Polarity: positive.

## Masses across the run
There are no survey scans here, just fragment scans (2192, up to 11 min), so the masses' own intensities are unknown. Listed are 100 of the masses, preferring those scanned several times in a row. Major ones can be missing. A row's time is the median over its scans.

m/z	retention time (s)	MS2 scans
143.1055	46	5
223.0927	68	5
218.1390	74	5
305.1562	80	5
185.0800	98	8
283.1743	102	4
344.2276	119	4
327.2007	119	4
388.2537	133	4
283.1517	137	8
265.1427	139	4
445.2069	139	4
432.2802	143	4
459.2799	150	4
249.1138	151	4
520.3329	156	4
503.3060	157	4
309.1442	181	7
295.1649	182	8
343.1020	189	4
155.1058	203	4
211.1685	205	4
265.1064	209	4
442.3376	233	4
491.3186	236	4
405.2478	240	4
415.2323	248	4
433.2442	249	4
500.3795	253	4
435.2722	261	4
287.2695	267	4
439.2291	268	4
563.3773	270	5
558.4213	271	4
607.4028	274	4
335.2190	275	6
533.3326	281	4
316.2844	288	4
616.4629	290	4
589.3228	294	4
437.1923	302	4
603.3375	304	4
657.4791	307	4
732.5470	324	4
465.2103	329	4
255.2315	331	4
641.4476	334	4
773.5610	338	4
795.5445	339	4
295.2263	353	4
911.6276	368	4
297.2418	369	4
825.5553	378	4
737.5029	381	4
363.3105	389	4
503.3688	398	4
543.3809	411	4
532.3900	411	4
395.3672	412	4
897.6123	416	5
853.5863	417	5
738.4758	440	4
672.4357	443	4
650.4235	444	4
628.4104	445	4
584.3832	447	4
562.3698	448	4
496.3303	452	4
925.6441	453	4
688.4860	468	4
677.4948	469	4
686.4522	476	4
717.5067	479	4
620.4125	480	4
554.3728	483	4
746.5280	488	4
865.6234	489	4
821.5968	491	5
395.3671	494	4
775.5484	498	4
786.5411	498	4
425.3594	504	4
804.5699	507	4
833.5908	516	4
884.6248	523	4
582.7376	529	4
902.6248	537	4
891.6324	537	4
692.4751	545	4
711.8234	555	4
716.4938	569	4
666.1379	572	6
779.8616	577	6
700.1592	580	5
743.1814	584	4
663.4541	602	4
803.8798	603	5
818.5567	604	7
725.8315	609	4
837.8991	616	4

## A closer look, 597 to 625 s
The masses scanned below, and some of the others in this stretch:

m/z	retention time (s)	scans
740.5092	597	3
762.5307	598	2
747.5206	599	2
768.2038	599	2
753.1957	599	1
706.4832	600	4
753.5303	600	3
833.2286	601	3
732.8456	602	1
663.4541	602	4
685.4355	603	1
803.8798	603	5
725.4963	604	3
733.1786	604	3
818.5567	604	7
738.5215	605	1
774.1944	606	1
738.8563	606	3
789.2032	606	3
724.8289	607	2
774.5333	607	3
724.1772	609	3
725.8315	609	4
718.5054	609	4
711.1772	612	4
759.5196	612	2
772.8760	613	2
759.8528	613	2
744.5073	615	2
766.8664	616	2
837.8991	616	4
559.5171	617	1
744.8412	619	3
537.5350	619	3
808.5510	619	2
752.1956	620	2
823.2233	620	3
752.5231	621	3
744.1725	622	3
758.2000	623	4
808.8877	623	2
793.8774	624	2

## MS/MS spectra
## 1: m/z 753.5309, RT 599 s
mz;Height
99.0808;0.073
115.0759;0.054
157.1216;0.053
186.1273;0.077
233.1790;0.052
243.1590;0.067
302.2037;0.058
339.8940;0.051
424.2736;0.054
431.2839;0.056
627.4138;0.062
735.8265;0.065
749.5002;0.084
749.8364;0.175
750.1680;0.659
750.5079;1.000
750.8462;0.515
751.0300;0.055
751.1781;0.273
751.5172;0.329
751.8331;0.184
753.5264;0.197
Low-mass fragments fit 115.0759 C6H11O2+, 99.0808 C6H11O+. Formula: undetermined. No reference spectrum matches.

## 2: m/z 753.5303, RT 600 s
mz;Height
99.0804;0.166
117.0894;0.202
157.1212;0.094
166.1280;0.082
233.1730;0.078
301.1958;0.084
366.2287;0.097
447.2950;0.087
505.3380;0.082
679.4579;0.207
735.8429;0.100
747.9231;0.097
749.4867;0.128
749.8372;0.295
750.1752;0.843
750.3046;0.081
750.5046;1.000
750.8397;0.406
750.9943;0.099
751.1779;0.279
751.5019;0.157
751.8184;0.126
Assigned product ions: 679.4579 C42H63O7+, 99.0804 C6H11O+. Ion formula probably C46H73O8+. Some main peaks are unassigned, so the spectrum may be mixed.

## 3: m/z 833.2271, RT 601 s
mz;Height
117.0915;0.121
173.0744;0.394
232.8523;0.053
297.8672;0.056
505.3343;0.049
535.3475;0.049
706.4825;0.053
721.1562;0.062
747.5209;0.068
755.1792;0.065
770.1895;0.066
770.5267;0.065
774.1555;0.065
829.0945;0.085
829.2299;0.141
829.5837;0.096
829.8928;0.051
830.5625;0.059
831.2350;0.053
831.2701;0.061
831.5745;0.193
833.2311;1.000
Neutral losses: C6H6 to 755.1792. Low-mass fragments fit 117.0915 C6H13O2+. Formula: undetermined. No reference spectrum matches.

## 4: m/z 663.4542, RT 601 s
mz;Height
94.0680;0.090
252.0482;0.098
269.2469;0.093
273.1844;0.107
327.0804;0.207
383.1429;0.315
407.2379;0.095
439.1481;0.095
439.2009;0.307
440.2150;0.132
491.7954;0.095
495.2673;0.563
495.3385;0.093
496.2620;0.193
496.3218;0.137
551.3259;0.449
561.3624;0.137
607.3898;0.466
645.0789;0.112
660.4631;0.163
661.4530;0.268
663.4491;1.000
Neutral losses: C4H8 to 607.3898. Peaks explained: 607.3898 C38H56O4P+, 551.3259 C34H48O4P+, 495.2673 C30H40O4P+, 439.2009 C26H32O4P+. Likely Tris(2,4-di-tert-butylphenyl)phosphate, CC(C)(C)c1ccc(OP(=O)(Oc2ccc(C(C)(C)C)cc2C(C)(C)C)Oc2ccc(C(C)(C)C)cc2C(C)(C)C)c(C(C)(C)C)c1 or a close isomer (C42H63O4P, [M+H]+).

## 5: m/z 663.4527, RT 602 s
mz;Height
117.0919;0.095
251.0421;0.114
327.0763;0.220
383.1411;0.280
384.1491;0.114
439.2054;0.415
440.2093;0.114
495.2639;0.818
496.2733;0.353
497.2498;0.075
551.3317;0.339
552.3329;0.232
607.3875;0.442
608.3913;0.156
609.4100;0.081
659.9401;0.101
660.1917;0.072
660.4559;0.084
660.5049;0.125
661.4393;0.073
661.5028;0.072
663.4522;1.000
Neutral losses: C4H8 to 607.3875. Fragments: 607.3875 C38H56O4P+, 495.2639 C30H40O4P+, 383.1411 C22H24O4P+, 327.0763 C18H16O4P+. Likely Tris(2,4-di-tert-butylphenyl)phosphate, CC(C)(C)c1ccc(OP(=O)(Oc2ccc(C(C)(C)C)cc2C(C)(C)C)Oc2ccc(C(C)(C)C)cc2C(C)(C)C)c(C(C)(C)C)c1 (C42H63O4P, [M+H]+).
Candidates for C42H63O4P [M+H]+, with the chance of each:
  Tris(2,4-di-tert-butylphenyl)phosphate, CC(C)(C)c1ccc(OP(=O)(Oc2ccc(C(C)(C)C)cc2C(C)(C)C)Oc2ccc(C(C)(C)C)cc2C(C)(C)C)c(C(C)(C)C)c1: 80%
  not listed: 20%

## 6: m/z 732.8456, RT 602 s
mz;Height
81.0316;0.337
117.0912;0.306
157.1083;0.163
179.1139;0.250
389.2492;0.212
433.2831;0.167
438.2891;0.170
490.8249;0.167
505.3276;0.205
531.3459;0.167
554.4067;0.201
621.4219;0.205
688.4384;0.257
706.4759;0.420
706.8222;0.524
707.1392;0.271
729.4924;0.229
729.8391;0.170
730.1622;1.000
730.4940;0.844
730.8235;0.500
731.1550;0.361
Low-mass fragments fit 157.1083 C6H13N4O+, 117.0912 C6H13O2+. Formula: undetermined. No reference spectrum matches.

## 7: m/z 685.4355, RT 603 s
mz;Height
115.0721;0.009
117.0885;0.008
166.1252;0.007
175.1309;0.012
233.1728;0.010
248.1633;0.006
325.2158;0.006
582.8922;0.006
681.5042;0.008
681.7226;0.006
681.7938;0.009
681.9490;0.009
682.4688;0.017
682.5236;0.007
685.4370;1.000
Elutes with scan 4, and the two masses fit one molecule, C42H63O4P, as [M+H]+ there and [M+Na]+ here. So this ion is probably C42H63NaO4P+.

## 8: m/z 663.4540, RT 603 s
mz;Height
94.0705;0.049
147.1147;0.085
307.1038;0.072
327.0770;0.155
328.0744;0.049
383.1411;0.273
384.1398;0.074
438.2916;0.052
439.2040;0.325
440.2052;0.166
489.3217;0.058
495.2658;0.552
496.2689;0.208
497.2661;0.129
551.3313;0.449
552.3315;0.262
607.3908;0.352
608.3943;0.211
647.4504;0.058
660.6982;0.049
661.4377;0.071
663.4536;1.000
Neutral losses: C4H8 to 607.3908. Assigned ions: 607.3908 C38H56O4P+, 495.2658 C30H40O4P+. Likely Tris(2,4-di-tert-butylphenyl)phosphate, CC(C)(C)c1ccc(OP(=O)(Oc2ccc(C(C)(C)C)cc2C(C)(C)C)Oc2ccc(C(C)(C)C)cc2C(C)(C)C)c(C(C)(C)C)c1 (C42H63O4P, [M+H]+).

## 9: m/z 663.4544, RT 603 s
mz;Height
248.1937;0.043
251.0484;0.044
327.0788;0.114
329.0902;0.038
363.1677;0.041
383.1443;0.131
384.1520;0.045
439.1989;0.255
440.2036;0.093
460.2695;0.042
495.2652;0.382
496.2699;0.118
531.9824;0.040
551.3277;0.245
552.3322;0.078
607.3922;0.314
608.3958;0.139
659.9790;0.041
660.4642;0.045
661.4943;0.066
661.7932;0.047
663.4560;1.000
Neutral losses: C4H8 to 607.3922. Likely Tris(2,4-di-tert-butylphenyl)phosphate, CC(C)(C)c1ccc(OP(=O)(Oc2ccc(C(C)(C)C)cc2C(C)(C)C)Oc2ccc(C(C)(C)C)cc2C(C)(C)C)c(C(C)(C)C)c1 (C42H63O4P, [M+H]+).

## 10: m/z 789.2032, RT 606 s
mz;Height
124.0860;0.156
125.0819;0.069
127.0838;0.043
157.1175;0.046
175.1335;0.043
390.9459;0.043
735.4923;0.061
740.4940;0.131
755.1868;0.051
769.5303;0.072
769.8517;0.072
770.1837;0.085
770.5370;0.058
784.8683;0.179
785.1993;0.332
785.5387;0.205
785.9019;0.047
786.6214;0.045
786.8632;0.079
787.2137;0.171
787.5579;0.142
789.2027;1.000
Low-mass fragments fit 125.0819 C5H9N4+, 124.0860 C6H10N3+. Formula: undetermined. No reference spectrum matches.

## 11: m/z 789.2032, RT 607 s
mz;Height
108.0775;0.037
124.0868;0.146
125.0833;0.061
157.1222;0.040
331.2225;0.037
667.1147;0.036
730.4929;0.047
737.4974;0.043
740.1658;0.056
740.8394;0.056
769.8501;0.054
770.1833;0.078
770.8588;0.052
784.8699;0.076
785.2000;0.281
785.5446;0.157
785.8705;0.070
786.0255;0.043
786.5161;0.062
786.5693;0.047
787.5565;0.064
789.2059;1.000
Low-mass fragments fit 157.1222 C9H17O2+, 124.0868 C6H10N3+. Formula: undetermined. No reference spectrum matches.

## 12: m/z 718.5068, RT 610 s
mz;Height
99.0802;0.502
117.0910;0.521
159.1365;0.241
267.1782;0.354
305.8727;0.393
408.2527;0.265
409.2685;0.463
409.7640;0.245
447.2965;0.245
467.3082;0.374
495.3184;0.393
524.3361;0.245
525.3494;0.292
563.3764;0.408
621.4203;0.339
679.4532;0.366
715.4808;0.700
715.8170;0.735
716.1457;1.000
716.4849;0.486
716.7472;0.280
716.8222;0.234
Low-mass fragments fit 117.0910 C6H13O2+, 99.0802 C6H11O+. Formula: undetermined. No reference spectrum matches.

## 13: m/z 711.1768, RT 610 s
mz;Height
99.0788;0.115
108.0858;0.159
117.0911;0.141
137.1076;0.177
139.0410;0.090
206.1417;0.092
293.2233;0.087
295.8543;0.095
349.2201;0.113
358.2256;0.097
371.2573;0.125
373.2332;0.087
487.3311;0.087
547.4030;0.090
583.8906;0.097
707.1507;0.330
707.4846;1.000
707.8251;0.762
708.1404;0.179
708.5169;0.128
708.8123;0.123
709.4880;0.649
Low-mass fragments fit 137.1076 C8H13N2+, 117.0911 C6H13O2+. Formula: undetermined. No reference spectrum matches.

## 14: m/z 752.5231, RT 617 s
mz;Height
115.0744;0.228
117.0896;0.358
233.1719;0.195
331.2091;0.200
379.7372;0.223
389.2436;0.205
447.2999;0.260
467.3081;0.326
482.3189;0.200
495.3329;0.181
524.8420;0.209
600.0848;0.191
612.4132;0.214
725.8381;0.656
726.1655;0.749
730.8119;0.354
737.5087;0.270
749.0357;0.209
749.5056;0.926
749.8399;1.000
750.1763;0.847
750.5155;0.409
Ion formula probably C42H75NO8P+. This scan alone may not settle the call. Some main peaks are unassigned, so the spectrum may be mixed.

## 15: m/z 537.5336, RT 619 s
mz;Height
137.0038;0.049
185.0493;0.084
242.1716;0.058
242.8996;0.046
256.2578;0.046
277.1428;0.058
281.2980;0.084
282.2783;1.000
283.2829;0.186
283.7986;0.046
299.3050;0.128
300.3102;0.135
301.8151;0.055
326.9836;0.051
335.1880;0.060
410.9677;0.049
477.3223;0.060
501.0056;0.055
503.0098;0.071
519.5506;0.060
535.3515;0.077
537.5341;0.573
Likely formula C34H68N2O2 ([M+H]+, ion C34H69N2O2+). This scan alone may not settle the call.
Candidates for C34H68N2O2 [M+H]+, with the chance of each:
  N-[2-(hexadecanoylamino)ethyl]hexadecanamide, CCCCCCCCCCCCCCCC(=O)NCCNC(=O)CCCCCCCCCCCCCCC: 32%
  2-hexyl-N-[2-(2-hexyldecanoylamino)ethyl]decanamide, CCCCCCCCC(CCCCCC)C(=O)NCCNC(=O)C(CCCCCC)CCCCCCCC: 4%
  not listed: 64%

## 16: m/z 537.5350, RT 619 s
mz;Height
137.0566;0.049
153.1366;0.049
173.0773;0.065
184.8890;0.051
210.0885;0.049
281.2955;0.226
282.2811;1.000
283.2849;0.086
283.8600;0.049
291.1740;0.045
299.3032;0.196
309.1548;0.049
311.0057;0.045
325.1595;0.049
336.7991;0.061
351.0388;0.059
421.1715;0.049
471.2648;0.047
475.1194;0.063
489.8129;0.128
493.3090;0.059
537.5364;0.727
Ion formula probably C34H69N2O2+.

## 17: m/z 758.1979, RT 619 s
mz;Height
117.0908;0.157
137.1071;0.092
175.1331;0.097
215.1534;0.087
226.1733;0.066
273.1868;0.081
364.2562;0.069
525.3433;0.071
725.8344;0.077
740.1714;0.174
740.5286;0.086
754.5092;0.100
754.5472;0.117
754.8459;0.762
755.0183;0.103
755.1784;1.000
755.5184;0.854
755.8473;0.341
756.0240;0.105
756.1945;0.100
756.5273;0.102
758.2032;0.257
Low-mass fragments fit 137.1071 C8H13N2+, 117.0908 C6H13O2+. Formula: undetermined. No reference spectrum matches.

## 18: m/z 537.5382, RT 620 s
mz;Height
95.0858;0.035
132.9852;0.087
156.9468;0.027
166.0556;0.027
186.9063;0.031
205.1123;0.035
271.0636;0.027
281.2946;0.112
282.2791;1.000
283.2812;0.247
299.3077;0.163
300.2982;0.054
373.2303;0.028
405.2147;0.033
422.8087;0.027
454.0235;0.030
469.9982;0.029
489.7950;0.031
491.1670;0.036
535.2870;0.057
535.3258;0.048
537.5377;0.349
Assigned product ions: 282.2791 C18H36NO+, 281.2946 C18H37N2+. Tentatively N-[2-(hexadecanoylamino)ethyl]hexadecanamide, CCCCCCCCCCCCCCCC(=O)NCCNC(=O)CCCCCCCCCCCCCCC or a related isomer (C34H68N2O2, [M+H]+). Likely class: Fatty Acyls.

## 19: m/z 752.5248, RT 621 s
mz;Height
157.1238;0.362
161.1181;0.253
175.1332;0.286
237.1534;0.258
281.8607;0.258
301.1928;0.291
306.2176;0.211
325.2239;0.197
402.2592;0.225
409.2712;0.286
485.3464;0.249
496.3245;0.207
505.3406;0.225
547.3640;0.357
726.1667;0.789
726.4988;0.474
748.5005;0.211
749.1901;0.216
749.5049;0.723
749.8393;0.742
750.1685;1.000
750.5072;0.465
Ion formula probably C42H75NO8P+. This scan alone may not settle the call.

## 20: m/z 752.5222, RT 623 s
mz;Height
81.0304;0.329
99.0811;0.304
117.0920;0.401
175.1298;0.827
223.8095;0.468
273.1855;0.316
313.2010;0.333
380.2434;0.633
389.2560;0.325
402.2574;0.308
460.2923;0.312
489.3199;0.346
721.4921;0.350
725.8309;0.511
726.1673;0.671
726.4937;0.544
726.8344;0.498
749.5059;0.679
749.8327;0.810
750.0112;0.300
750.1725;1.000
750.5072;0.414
Fragment formulas: 380.2434 C21H34NO5+, 313.2010 C17H29O5+, 273.1855 C18H25O2+, 99.0811 C6H11O+. Ion formula probably C42H75NO8P+.

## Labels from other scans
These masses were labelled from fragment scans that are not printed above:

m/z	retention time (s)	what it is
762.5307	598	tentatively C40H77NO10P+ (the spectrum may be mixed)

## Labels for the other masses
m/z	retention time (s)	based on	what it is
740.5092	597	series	probably a PEG-type polymer or detergent, in a series with steps of C2H4O
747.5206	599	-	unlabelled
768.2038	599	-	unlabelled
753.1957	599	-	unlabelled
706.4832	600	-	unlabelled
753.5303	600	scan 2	tentatively C46H73O8+ (the spectrum may be mixed)
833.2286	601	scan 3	unlabelled
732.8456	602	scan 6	unlabelled
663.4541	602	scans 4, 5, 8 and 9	likely Tris(2,4-di-tert-butylphenyl)phosphate or an isomer, C42H63O4P [M+H]+, usually a lab contaminant
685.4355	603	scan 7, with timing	probably [M+Na]+ of the molecule that gives 663.4541 (likely Tris(2,4-di-tert-butylphenyl)phosphate or an isomer), usually a lab contaminant
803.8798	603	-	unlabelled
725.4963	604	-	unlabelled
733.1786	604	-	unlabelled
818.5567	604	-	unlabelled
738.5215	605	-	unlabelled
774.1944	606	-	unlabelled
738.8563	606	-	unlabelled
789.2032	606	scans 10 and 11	unlabelled
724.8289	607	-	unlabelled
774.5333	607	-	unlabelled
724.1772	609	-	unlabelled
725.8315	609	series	probably a PEG-type polymer or detergent, in a series with steps of C2H4O
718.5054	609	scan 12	unlabelled
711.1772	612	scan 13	unlabelled
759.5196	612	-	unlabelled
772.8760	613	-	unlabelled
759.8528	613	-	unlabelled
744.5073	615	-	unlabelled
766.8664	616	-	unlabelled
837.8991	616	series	probably a PEG-type polymer or detergent, in a series with steps of C2H4O
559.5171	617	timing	probably [M+Na]+ of the molecule that gives 537.5350 (tentatively N-[2-(hexadecanoylamino)ethyl]hexadecanamide or an isomer), usually a lab contaminant
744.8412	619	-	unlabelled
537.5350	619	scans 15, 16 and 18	tentatively N-[2-(hexadecanoylamino)ethyl]hexadecanamide or an isomer, C34H68N2O2 [M+H]+, usually a lab contaminant
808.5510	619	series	probably a PEG-type polymer or detergent, in a series with steps of C2H4O
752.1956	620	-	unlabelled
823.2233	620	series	probably a PEG-type polymer or detergent, in a series with steps of C2H4O
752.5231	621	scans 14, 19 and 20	tentatively C42H75NO8P+ (the spectrum may be mixed)
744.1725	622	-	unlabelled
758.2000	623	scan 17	unlabelled
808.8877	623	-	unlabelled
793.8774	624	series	probably a PEG-type polymer or detergent, in a series with steps of C2H4O

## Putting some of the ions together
- At 602 s, 2 masses probably come from one molecule, likely Tris(2,4-di-tert-butylphenyl)phosphate or an isomer (C42H63O4P), usually a lab contaminant: 663.4541 [M+H]+ and 685.4355 [M+Na]+.
- At 619 s, 2 masses probably come from one molecule, tentatively N-[2-(hexadecanoylamino)ethyl]hexadecanamide or an isomer (C34H68N2O2), usually a lab contaminant: 537.5350 [M+H]+ and 559.5171 [M+Na]+.